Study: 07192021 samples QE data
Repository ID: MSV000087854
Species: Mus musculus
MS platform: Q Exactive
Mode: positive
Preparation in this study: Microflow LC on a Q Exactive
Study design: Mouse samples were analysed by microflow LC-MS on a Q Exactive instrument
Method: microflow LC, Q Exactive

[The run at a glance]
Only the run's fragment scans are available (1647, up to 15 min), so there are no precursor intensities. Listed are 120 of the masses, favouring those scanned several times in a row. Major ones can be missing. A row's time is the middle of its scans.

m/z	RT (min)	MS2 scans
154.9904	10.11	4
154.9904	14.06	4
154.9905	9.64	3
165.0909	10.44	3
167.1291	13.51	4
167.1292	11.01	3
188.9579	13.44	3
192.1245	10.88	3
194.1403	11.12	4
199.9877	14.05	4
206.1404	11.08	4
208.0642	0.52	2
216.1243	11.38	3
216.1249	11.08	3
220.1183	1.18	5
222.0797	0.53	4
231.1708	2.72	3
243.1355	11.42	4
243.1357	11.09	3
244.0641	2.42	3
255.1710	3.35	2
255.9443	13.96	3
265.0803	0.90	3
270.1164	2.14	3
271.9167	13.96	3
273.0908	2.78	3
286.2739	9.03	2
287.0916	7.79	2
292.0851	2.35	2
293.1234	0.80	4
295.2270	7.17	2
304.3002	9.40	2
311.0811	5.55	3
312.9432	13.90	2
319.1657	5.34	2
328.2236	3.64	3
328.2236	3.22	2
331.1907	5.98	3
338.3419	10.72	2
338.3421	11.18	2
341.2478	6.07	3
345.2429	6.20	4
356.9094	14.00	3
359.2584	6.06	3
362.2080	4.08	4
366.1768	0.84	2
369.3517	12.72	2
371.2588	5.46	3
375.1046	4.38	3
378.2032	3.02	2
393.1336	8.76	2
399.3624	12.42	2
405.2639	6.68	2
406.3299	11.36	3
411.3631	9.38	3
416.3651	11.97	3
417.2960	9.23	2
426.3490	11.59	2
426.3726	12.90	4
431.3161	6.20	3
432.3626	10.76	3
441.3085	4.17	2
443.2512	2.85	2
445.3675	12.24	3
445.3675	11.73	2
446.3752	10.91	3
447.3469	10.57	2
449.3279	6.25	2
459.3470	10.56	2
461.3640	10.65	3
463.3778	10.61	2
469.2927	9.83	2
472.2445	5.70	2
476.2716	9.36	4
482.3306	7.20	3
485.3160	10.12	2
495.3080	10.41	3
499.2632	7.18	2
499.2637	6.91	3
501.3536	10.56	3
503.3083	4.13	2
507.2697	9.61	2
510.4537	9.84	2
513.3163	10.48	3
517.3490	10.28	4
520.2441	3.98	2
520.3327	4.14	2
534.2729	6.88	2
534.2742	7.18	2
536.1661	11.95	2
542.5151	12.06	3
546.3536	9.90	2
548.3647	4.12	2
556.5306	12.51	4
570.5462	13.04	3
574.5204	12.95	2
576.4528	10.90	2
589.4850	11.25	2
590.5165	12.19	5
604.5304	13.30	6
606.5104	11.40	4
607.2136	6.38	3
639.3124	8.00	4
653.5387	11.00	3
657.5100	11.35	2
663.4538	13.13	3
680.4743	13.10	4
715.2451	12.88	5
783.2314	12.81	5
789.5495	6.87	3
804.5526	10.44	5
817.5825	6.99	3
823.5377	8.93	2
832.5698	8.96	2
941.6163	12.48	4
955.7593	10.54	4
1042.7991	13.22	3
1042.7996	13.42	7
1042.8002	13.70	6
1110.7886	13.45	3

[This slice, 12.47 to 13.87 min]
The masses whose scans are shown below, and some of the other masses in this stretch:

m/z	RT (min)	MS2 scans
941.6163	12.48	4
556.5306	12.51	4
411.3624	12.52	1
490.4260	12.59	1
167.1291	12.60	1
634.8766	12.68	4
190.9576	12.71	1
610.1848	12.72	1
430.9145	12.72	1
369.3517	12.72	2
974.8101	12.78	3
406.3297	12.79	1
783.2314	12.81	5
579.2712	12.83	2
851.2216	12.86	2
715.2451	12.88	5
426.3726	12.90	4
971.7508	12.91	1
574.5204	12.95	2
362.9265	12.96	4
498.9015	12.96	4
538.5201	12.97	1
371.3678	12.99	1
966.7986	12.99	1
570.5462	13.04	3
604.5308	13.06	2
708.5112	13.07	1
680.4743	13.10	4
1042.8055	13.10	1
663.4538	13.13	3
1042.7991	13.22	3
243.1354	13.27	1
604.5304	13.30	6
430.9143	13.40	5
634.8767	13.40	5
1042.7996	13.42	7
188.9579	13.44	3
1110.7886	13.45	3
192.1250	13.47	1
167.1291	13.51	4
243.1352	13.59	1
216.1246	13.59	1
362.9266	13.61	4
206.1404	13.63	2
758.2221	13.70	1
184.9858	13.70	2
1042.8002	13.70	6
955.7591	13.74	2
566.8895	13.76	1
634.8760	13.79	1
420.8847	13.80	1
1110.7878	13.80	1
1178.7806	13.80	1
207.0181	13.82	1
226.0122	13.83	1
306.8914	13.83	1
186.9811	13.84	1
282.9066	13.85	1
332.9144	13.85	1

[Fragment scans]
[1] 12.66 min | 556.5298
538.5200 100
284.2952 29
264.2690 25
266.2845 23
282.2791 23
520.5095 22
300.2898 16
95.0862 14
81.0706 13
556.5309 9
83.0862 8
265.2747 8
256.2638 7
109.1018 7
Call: Probably Cer 34:0;O3, C34H69NO4, as [M+H]+.
Peak formulas, by exact mass: m/z 81.0706 C6H9+; m/z 83.0862 C6H11+; m/z 95.0862 C7H11+; m/z 109.1018 C8H13+; m/z 256.2638 C16H34NO+; m/z 264.2690 C18H34N+; m/z 266.2845 C18H36N+; m/z 282.2791 C18H36NO+; m/z 284.2952 C18H38NO+; m/z 300.2898 C18H38NO2+; m/z 520.5095 C34H66NO2+ (loss of 2 H2O); m/z 538.5200 C34H68NO3+ (loss of H2O); m/z 556.5309 precursor

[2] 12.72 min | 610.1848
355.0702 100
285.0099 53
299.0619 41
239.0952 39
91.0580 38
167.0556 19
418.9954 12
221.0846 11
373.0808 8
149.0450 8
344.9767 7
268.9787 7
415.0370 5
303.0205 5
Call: Likely siloxane background ion.

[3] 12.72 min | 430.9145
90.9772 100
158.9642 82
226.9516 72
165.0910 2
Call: Likely salt cluster ion.

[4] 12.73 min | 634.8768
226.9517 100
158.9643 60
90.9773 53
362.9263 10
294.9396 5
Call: Likely salt cluster ion.

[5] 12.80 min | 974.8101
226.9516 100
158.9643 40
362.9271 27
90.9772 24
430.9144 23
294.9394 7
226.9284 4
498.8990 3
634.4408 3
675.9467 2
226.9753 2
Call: Likely salt cluster ion.

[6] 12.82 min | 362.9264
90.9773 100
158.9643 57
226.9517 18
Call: Likely salt cluster ion.

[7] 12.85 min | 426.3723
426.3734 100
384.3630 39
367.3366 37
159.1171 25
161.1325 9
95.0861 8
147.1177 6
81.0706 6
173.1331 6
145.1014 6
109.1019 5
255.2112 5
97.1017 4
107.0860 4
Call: Best ion formula, uncertain: C29H48NO+.
Ranked candidates: CC(=O)NC1CCC2(C)C(=CC=C3C2CCC2(C)C3CCC2C(C)CCCC(C)C)C1 as [M+H]+: 7%; CC(=O)NC1CC2C3CCC(C(C)CCCC(C)C)C3(C)CCC2C2(C)CCC(O)CC12O as [M+H-2H2O]+: 4%; other: 89%
Peak formulas, by exact mass: m/z 81.0706 C6H9+; m/z 95.0861 C7H11+; m/z 97.1017 C7H13+; m/z 107.0860 C8H11+; m/z 109.1019 C8H13+; m/z 145.1014 C11H13+; m/z 147.1177 C11H15+; m/z 159.1171 C12H15+; m/z 161.1325 C12H17+; m/z 173.1331 C13H17+; m/z 255.2112 C19H27+; m/z 367.3366 C27H43+ (loss of C2H5NO); m/z 384.3630 C27H46N+ (loss of C2H2O); m/z 426.3734 precursor

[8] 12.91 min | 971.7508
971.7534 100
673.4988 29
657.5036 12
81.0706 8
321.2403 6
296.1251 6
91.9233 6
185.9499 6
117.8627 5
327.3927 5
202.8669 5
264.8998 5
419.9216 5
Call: Best ion formula, uncertain: C57H104NaO10+. Another ion of the same compound would help confirm this.

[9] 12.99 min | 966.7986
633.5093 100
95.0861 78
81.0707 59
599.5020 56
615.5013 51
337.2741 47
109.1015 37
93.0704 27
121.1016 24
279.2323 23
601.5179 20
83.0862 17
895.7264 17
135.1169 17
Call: Best ion formula, uncertain: C57H108NO10+.
Peak formulas, by exact mass: m/z 81.0707 C6H9+; m/z 83.0862 C6H11+; m/z 93.0704 C7H9+; m/z 95.0861 C7H11+; m/z 109.1015 C8H13+; m/z 121.1016 C9H13+; m/z 135.1169 C10H15+; m/z 279.2323 C18H31O2+; m/z 337.2741 C21H37O3+; m/z 633.5093 C39H69O6+; m/z 895.7264 C53H99O10+ (loss of C4H9N)

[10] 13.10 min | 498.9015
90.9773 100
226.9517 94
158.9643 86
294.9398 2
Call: Likely salt cluster ion.

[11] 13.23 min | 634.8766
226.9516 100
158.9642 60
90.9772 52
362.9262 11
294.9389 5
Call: Likely salt cluster ion.

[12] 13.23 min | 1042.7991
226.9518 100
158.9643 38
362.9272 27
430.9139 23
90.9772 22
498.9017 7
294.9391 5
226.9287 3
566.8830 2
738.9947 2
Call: Likely salt cluster ion.

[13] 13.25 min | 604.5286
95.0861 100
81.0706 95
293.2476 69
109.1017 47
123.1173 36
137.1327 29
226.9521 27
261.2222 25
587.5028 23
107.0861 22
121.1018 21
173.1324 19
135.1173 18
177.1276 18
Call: C38H70NO4+; most likely C38H66O4 as [M+NH4]+. No structure assigned.
Ranked candidates for C38H66O4 [M+NH4]+: CCC=CCC=CCC=CCCCCCCCC(=O)OC(C=CCCCCCCCC)CCCCCCCCC(=O)O: 5%; CCCCCCC=CCC=CCCCCCCCC(=O)OC(C=CCC=CCCCCCC)CCCCCCC(=O)O: 4%; CCCCCC=CCC=CCCCCCCCC(=O)OCCOC(=O)CCCCCCCC=CCC=CCCCCC: 4%; CCCCCC(C=CC=CCCCCCCCC(=O)OC)C(C=CC=CCCCCCCCC(=O)OC)CCCCC (in silico): 4%; other: 83%
Peak formulas, by exact mass: m/z 81.0706 C6H9+; m/z 95.0861 C7H11+; m/z 107.0861 C8H11+; m/z 109.1017 C8H13+; m/z 121.1018 C9H13+; m/z 123.1173 C9H15+; m/z 135.1173 C10H15+; m/z 137.1327 C10H17+; m/z 173.1324 C13H17+; m/z 177.1276 C12H17O+; m/z 261.2222 C18H29O+; m/z 293.2476 C19H33O2+; m/z 587.5028 C38H67O4+ (loss of NH3)

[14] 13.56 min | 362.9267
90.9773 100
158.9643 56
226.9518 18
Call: Likely salt cluster ion.

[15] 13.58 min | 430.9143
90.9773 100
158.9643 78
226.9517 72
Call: Likely salt cluster ion.

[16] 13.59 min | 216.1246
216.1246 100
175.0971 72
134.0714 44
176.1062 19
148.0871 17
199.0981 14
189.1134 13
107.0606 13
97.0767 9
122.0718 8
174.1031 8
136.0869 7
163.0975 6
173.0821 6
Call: Ion formula C11H14N5+; adduct and structure open.
Peak formulas, by exact mass: m/z 97.0767 C5H9N2+; m/z 107.0606 C6H7N2+; m/z 122.0718 C6H8N3+ (loss of C5H6N2); m/z 134.0714 C7H8N3+ (loss of C4H6N2); m/z 136.0869 C7H10N3+ (loss of C4H4N2); m/z 148.0871 C8H10N3+ (loss of C3H4N2); m/z 163.0975 C8H11N4+ (loss of C3H3N); m/z 173.0821 C9H9N4+ (loss of C2H5N); m/z 174.1031 C10H12N3+ (loss of CH2N2); m/z 176.1062 C9H12N4+•; m/z 189.1134 C10H13N4+ (loss of HCN); m/z 199.0981 C11H11N4+ (loss of NH3); m/z 216.1246 precursor

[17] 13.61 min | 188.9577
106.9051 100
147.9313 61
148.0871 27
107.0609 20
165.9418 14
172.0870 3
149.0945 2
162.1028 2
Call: Not annotated.

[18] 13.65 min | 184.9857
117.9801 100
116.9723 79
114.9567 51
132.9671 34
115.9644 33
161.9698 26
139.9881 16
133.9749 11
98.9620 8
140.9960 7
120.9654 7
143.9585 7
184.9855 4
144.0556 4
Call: Likely inorganic or metal-containing ion.

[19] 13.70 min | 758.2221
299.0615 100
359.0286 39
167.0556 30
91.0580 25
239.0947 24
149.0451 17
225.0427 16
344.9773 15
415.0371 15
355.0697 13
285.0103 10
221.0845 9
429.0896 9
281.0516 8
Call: Likely siloxane background ion.

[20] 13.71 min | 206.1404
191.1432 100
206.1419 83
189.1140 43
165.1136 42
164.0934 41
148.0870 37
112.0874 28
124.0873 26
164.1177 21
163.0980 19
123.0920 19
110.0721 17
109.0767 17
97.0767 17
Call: Ion formula C10H16N5+; adduct and structure open.
Peak formulas, by exact mass: m/z 97.0767 C5H9N2+; m/z 109.0767 C6H9N2+ (loss of C4H7N3); m/z 110.0721 C5H8N3+ (loss of C5H8N2); m/z 112.0874 C5H10N3+ (loss of C5H6N2); m/z 123.0920 C7H11N2+ (loss of C3H5N3); m/z 124.0873 C6H10N3+ (loss of C4H6N2); m/z 148.0870 C8H10N3+ (loss of C2H6N2); m/z 163.0980 C8H11N4+ (loss of C2H5N); m/z 164.0934 C7H10N5+ (loss of C3H6); m/z 165.1136 C8H13N4+ (loss of C2H3N); m/z 189.1140 C10H13N4+ (loss of NH3); m/z 206.1419 precursor

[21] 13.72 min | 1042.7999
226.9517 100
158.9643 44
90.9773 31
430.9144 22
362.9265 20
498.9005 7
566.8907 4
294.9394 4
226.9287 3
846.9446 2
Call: Likely salt cluster ion.

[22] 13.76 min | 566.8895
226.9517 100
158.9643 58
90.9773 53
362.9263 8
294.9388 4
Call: Likely salt cluster ion.

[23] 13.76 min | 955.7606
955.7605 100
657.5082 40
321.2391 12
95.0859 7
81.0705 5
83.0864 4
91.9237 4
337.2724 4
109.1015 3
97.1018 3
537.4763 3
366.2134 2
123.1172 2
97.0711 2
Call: Best ion formula, uncertain: C57H104NaO9+.
Peak formulas, by exact mass: m/z 81.0705 C6H9+; m/z 83.0864 C6H11+; m/z 95.0859 C7H11+; m/z 97.1018 C7H13+; m/z 109.1015 C8H13+; m/z 123.1172 C9H15+; m/z 337.2724 C19H38NaO3+; m/z 955.7605 precursor

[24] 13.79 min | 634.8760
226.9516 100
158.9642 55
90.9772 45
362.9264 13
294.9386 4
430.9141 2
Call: Likely salt cluster ion.

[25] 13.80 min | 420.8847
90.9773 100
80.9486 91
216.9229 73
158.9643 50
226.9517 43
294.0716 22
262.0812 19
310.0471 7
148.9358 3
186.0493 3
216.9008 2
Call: Likely inorganic or metal-containing ion.

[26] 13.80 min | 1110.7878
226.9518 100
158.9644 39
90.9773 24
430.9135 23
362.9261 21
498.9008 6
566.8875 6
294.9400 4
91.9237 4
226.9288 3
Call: Likely salt cluster ion.

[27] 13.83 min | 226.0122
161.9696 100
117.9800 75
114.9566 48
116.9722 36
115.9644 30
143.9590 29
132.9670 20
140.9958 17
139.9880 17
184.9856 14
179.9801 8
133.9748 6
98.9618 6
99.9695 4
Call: Likely inorganic or metal-containing ion.

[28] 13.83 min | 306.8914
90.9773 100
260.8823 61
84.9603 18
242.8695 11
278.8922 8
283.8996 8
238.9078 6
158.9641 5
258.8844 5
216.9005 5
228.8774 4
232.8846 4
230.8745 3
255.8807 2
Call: Likely inorganic or metal-containing ion.

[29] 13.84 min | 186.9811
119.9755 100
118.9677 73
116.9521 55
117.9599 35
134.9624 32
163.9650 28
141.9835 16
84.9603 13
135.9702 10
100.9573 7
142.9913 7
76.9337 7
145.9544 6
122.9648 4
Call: Likely inorganic or metal-containing ion.

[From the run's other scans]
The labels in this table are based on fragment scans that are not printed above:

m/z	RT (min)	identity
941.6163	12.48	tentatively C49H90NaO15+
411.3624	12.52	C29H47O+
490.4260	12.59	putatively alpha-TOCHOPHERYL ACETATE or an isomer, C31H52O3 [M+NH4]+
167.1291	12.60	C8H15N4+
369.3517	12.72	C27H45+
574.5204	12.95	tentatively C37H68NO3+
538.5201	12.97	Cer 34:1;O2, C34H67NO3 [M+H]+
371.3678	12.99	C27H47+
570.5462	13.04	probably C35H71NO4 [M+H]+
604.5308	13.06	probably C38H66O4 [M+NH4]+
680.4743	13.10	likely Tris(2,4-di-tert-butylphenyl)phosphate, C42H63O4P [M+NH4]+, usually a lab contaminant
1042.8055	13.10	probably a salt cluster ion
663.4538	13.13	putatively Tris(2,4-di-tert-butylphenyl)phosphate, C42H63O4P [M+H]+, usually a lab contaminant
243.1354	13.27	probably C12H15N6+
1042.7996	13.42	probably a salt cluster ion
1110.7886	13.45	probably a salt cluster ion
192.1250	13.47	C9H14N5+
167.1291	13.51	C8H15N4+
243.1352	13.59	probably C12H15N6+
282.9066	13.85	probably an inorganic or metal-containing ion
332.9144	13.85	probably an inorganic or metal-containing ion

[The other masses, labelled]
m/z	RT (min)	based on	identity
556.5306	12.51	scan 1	likely Cer 34:0;O3, C34H69NO4 [M+H]+
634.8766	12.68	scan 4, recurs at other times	probably a salt cluster ion (perhaps background, or a peak's tail)
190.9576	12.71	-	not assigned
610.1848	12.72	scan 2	probably a siloxane background ion
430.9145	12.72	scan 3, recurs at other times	probably a salt cluster ion (perhaps background, or a peak's tail)
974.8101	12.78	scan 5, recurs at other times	probably a salt cluster ion (perhaps background, or a peak's tail)
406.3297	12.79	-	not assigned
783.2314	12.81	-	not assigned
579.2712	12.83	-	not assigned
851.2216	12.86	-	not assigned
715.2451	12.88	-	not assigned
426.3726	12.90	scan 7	tentatively C29H48NO+
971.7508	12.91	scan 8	tentatively C57H104NaO10+
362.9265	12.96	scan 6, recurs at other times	probably a salt cluster ion (perhaps background, or a peak's tail)
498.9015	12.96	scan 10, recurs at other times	probably a salt cluster ion (perhaps background, or a peak's tail)
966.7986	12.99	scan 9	tentatively C57H108NO10+
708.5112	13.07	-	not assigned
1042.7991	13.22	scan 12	probably a salt cluster ion
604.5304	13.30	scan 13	probably C38H66O4 [M+NH4]+
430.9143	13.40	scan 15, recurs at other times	probably a salt cluster ion (perhaps background, or a peak's tail)
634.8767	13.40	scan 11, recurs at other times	probably a salt cluster ion (perhaps background, or a peak's tail)
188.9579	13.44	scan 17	not assigned
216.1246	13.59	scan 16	C11H14N5+
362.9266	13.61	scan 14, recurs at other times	probably a salt cluster ion (perhaps background, or a peak's tail)
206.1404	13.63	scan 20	C10H16N5+
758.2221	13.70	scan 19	probably a siloxane background ion
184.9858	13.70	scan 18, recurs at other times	probably an inorganic or metal-containing ion (perhaps background, or a peak's tail)
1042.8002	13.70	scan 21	probably a salt cluster ion
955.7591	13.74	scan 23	tentatively C57H104NaO9+
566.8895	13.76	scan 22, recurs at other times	probably a salt cluster ion (perhaps background, or a peak's tail)
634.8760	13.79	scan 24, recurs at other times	probably a salt cluster ion (perhaps background, or a peak's tail)
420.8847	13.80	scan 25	probably an inorganic or metal-containing ion
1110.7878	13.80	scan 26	probably a salt cluster ion
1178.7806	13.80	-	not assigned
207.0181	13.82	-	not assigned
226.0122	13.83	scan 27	probably an inorganic or metal-containing ion
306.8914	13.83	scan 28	probably an inorganic or metal-containing ion
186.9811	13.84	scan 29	probably an inorganic or metal-containing ion